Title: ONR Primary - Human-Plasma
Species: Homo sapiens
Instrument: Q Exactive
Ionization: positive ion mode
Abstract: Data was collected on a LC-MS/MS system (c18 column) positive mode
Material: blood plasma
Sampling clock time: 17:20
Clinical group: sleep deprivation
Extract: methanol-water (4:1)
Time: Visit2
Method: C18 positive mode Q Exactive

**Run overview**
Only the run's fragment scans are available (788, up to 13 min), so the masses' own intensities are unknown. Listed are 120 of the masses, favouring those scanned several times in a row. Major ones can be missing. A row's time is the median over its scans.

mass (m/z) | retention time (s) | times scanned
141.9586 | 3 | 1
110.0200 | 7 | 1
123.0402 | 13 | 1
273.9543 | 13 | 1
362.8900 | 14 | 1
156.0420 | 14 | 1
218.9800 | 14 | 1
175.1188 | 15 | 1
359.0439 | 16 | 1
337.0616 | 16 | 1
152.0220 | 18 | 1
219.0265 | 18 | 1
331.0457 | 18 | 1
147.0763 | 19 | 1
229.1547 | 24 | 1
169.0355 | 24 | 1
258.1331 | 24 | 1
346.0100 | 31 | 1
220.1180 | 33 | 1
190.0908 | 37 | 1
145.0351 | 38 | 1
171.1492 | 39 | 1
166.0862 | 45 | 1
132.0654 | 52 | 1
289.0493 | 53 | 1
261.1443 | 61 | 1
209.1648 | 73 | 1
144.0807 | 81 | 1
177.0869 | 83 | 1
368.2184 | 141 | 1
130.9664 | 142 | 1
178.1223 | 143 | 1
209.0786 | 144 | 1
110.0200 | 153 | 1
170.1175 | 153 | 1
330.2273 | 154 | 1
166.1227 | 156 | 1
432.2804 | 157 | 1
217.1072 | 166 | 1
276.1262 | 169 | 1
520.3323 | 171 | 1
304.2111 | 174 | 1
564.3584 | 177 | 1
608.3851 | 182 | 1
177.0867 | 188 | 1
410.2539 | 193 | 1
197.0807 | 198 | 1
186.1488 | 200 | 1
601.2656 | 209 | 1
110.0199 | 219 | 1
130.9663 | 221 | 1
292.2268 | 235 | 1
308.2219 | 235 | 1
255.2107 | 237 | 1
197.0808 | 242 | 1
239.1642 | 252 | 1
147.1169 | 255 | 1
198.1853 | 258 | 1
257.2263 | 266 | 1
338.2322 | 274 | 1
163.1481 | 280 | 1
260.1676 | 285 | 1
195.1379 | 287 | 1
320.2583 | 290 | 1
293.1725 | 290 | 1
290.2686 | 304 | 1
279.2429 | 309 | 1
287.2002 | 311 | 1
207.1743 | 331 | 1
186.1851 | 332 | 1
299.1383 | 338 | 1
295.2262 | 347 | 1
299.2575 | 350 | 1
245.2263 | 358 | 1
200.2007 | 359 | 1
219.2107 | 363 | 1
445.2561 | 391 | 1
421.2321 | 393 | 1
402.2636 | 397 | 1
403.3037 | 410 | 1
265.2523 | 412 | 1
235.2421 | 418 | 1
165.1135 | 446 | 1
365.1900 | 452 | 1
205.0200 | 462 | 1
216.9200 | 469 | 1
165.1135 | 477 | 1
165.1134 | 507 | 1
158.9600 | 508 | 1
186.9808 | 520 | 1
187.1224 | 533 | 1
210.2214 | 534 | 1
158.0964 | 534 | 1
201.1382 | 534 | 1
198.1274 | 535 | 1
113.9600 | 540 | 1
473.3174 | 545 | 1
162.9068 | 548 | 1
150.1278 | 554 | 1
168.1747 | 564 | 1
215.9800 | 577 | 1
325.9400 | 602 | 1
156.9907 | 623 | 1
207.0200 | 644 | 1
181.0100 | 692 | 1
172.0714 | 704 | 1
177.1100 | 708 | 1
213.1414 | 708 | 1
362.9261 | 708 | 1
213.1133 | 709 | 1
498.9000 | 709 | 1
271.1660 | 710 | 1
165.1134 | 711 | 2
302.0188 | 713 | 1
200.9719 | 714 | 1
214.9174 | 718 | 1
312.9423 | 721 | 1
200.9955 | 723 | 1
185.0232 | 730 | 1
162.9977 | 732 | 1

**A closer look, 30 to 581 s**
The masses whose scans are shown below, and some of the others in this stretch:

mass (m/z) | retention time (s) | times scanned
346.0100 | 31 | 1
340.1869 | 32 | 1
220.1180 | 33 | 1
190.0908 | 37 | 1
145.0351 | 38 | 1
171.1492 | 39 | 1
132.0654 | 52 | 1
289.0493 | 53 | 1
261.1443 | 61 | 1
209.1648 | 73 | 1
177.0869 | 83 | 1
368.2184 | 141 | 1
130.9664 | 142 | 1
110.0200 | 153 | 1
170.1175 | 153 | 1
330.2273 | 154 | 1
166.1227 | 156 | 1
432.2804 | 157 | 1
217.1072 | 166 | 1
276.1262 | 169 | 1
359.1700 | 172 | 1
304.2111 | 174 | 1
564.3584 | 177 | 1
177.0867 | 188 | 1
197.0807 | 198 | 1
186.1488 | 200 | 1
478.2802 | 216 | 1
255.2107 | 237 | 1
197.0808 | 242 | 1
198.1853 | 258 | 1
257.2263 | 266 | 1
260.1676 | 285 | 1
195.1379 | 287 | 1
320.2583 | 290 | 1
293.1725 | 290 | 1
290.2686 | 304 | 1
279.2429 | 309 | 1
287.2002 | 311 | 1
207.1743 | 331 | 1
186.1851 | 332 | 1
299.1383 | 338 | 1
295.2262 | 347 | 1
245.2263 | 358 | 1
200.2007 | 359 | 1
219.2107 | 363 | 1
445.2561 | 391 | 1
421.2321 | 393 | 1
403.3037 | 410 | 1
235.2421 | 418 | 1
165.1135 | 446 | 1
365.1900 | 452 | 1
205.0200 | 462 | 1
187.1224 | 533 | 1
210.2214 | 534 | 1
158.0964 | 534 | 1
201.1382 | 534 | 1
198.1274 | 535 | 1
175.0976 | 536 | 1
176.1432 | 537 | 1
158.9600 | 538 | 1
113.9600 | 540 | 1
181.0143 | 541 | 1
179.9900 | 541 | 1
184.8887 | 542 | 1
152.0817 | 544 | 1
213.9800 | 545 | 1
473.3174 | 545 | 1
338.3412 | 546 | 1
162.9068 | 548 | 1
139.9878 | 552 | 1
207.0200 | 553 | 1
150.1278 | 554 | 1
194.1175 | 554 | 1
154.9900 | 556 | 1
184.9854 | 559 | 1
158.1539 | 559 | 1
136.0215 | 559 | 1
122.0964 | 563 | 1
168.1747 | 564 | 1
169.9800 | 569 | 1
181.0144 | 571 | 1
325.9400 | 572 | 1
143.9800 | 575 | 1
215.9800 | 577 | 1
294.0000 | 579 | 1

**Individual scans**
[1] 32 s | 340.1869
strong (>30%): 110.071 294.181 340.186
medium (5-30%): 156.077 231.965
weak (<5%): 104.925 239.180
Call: Ion formula probably C16H26N3O5+. Class: Carboxylic acids and derivatives.
Assigned peaks:
- 340.186 = precursor
- 294.181 = C15H24N3O3+ (loss of CH2O2)
- 156.077 = C6H10N3O2+ (loss of C10H16O3)
- 110.071 = C5H8N3+

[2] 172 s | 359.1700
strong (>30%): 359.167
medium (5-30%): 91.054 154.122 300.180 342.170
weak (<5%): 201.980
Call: Fragments with one fitting formula: 154.122 C9H16NO+, 91.054 C7H7+. Possible markers: 91.054 (benzyl or tropylium).

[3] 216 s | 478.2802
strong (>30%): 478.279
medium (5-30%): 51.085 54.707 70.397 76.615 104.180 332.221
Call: Ion formula probably C26H40NO7+. This ion alone may not settle the call.

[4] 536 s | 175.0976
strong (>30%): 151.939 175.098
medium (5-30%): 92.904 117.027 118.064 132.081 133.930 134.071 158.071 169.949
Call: Ion formula probably C9H11N4+. The call may need more than this one scan.

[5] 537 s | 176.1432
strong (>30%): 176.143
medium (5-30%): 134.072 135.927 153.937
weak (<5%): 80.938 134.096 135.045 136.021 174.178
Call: Ion formula probably C12H18N+. The call may need more than this one scan.

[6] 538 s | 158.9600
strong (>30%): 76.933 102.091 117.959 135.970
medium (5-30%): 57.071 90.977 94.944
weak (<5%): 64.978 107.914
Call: Likely inorganic or metal-containing ion.

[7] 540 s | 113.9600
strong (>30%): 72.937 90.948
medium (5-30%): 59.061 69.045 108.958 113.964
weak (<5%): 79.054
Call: Likely inorganic or metal-containing ion.

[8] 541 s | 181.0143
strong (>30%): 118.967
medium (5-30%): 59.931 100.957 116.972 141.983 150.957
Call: Likely inorganic or metal-containing ion.

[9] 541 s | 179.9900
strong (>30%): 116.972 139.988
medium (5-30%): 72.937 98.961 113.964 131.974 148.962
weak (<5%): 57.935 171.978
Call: Likely inorganic or metal-containing ion.

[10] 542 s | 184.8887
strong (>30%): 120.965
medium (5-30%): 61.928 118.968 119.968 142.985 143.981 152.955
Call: Likely inorganic or metal-containing ion.

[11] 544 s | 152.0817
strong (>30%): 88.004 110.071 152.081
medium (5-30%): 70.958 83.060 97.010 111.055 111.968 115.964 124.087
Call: Ion formula probably C7H10N3O+.

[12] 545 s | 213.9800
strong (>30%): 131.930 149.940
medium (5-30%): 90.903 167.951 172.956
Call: Likely inorganic or metal-containing ion.

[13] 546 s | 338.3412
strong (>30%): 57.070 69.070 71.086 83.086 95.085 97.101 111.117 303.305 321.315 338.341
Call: C22H44NO+; most likely C22H43NO as [M+H]+. No structure assigned. Class: Fatty Acyls.
Assigned peaks:
- 338.341 = precursor
- 321.315 = C22H41O+ (loss of NH3)
- 303.305 = C22H39+ (loss of H2O + NH3)
- 111.117 = C8H15+
- 97.101 = C7H13+
- 95.085 = C7H11+
- 83.086 = C6H11+
- 71.086 = C5H11+
- 69.070 = C5H9+
- 57.070 = C4H9+

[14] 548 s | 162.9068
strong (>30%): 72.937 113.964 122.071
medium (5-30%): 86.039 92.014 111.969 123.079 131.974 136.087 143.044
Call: Likely inorganic or metal-containing ion.

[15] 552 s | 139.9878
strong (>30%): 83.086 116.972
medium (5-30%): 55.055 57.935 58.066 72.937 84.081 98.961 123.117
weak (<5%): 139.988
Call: Likely inorganic or metal-containing ion. A better scan would help confirm this.

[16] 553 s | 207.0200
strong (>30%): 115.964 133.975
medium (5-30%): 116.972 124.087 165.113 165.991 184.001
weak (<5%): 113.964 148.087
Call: Not annotated.

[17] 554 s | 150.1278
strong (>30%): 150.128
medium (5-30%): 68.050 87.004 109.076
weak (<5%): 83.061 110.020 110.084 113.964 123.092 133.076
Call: Composition C10H16N+; not identified further.

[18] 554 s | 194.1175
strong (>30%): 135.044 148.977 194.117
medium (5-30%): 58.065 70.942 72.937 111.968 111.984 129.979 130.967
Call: Ion formula probably C11H16NO2+.

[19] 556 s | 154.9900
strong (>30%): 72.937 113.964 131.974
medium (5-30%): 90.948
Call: Likely inorganic or metal-containing ion.

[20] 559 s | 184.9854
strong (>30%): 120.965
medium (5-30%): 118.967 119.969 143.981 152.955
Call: Likely inorganic or metal-containing ion.

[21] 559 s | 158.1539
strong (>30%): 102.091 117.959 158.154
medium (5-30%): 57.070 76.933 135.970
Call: C9H20NO+; most likely C9H19NO as [M+H]+. No structure assigned.
Chance of each structure for C9H19NO [M+H]+:
- N,N-dibutylformamide, CCCCN(C=O)CCCC 0.22
- N-tert-butyl-2,2-dimethylpropanamide, CC(C)(C)NC(=O)C(C)(C)C 0.08
- not listed 0.70
Assigned peaks:
- 158.154 = precursor
- 102.091 = C5H12NO+ (loss of C4H8)
- 57.070 = C4H9+ (loss of C5H11NO)

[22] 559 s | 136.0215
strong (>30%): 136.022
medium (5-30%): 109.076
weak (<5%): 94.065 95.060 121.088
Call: Ion formula probably C7H6NS+.

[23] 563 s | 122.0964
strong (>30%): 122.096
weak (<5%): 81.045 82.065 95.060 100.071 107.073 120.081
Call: C8H12N+; most likely C8H11N as [M+H]+. No structure assigned.

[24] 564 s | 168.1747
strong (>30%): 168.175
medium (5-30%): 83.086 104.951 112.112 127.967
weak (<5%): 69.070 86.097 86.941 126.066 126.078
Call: Ion formula probably C11H22N+.
Chance of each structure for C11H21N [M+H]+:
- N-pent-4-enylcyclohexanamine, C=CCCCNC1CCCCC1 0.15
- 1-Cyclohexylpiperidine, C1CCC(N2CCCCC2)CC1 0.13
- not listed 0.72
Assigned peaks:
- 168.175 = precursor
- 112.112 = C7H14N+ (loss of C4H8)
- 86.097 = C5H12N+ (loss of C6H10)
- 83.086 = C6H11+ (loss of C5H11N)
- 69.070 = C5H9+ (loss of C6H13N)

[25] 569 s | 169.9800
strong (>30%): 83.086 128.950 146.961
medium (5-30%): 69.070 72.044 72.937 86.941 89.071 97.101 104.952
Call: Likely inorganic or metal-containing ion.

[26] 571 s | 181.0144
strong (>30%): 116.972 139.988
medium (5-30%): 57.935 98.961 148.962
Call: Likely inorganic or metal-containing ion.

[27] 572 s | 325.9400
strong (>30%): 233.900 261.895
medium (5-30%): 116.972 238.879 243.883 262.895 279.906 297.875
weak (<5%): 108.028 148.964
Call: Likely inorganic or metal-containing ion.

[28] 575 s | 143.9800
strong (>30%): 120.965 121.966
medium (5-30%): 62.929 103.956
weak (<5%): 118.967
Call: Likely inorganic or metal-containing ion.

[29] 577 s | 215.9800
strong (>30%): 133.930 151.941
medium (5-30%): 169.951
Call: Likely inorganic or metal-containing ion.

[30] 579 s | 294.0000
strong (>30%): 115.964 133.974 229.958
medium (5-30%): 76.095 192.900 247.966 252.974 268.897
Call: Likely inorganic or metal-containing ion.

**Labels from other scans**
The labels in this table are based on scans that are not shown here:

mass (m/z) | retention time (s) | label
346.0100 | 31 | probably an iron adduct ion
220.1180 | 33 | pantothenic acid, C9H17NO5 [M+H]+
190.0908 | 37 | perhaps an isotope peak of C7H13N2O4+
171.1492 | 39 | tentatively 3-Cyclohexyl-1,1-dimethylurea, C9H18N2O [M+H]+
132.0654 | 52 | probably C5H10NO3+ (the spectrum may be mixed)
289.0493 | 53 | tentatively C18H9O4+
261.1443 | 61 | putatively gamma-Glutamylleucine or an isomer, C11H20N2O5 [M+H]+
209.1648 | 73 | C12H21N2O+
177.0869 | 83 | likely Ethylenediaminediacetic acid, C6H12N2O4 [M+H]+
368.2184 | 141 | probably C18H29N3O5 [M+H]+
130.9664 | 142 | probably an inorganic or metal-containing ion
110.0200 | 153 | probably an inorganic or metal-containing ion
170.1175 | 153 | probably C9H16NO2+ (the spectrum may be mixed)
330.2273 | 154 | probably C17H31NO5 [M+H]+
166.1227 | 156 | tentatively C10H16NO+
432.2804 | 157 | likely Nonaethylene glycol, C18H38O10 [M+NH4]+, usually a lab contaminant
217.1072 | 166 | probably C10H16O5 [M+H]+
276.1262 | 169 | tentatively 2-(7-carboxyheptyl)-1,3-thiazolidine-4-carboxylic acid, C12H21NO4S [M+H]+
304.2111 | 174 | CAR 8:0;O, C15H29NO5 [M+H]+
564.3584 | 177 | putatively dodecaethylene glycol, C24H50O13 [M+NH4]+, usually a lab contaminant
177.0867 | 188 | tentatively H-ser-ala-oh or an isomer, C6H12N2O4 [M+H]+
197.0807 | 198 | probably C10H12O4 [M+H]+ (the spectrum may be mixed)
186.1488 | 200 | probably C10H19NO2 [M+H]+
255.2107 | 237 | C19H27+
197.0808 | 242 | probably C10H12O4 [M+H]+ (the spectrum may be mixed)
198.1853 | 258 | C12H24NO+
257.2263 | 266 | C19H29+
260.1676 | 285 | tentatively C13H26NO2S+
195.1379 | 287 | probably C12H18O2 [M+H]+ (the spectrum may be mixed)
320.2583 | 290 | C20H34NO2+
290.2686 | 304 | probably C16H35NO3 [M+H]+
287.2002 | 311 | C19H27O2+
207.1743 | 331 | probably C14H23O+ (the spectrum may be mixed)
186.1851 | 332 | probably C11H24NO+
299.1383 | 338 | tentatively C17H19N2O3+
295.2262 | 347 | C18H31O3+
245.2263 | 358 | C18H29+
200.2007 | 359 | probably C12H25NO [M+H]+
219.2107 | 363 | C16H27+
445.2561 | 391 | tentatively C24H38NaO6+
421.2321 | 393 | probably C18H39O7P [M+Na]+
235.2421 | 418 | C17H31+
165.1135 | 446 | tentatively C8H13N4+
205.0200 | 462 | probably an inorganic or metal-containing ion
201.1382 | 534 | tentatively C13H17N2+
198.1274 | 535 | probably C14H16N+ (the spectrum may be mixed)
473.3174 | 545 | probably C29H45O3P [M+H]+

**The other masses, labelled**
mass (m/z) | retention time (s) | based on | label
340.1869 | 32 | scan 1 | tentatively C16H26N3O5+
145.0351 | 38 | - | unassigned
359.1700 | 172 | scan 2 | unassigned
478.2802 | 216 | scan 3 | tentatively C26H40NO7+
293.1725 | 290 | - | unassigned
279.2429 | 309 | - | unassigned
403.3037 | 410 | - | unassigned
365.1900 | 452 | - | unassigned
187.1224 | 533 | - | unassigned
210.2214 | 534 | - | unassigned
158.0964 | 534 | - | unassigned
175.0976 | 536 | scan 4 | tentatively C9H11N4+
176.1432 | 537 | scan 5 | tentatively C12H18N+
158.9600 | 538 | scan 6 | probably an inorganic or metal-containing ion
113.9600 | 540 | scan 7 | probably an inorganic or metal-containing ion
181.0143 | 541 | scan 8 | probably an inorganic or metal-containing ion
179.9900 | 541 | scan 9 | probably an inorganic or metal-containing ion
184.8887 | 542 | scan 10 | probably an inorganic or metal-containing ion
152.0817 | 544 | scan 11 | tentatively C7H10N3O+
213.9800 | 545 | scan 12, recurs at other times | probably an inorganic or metal-containing ion (perhaps background, or a peak's tail)
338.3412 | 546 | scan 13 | probably C22H43NO [M+H]+
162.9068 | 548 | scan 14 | probably an inorganic or metal-containing ion
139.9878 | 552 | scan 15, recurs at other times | probably an inorganic or metal-containing ion (perhaps background, or a peak's tail)
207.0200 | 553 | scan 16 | unassigned
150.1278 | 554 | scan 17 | probably C10H16N+
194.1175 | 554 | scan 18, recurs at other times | tentatively C11H16NO2+ (perhaps background, or a peak's tail)
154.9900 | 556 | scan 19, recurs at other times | probably an inorganic or metal-containing ion (perhaps background, or a peak's tail)
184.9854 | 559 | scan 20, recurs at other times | probably an inorganic or metal-containing ion (perhaps background, or a peak's tail)
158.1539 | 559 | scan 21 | probably C9H19NO [M+H]+
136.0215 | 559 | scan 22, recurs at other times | tentatively C7H6NS+ (perhaps background, or a peak's tail)
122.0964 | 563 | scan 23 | probably C8H11N [M+H]+
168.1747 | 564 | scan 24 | tentatively C11H22N+
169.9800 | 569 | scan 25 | probably an inorganic or metal-containing ion
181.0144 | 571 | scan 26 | probably an inorganic or metal-containing ion
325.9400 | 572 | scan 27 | probably an inorganic or metal-containing ion
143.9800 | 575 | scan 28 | probably an inorganic or metal-containing ion
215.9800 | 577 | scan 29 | probably an inorganic or metal-containing ion
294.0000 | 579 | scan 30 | probably an inorganic or metal-containing ion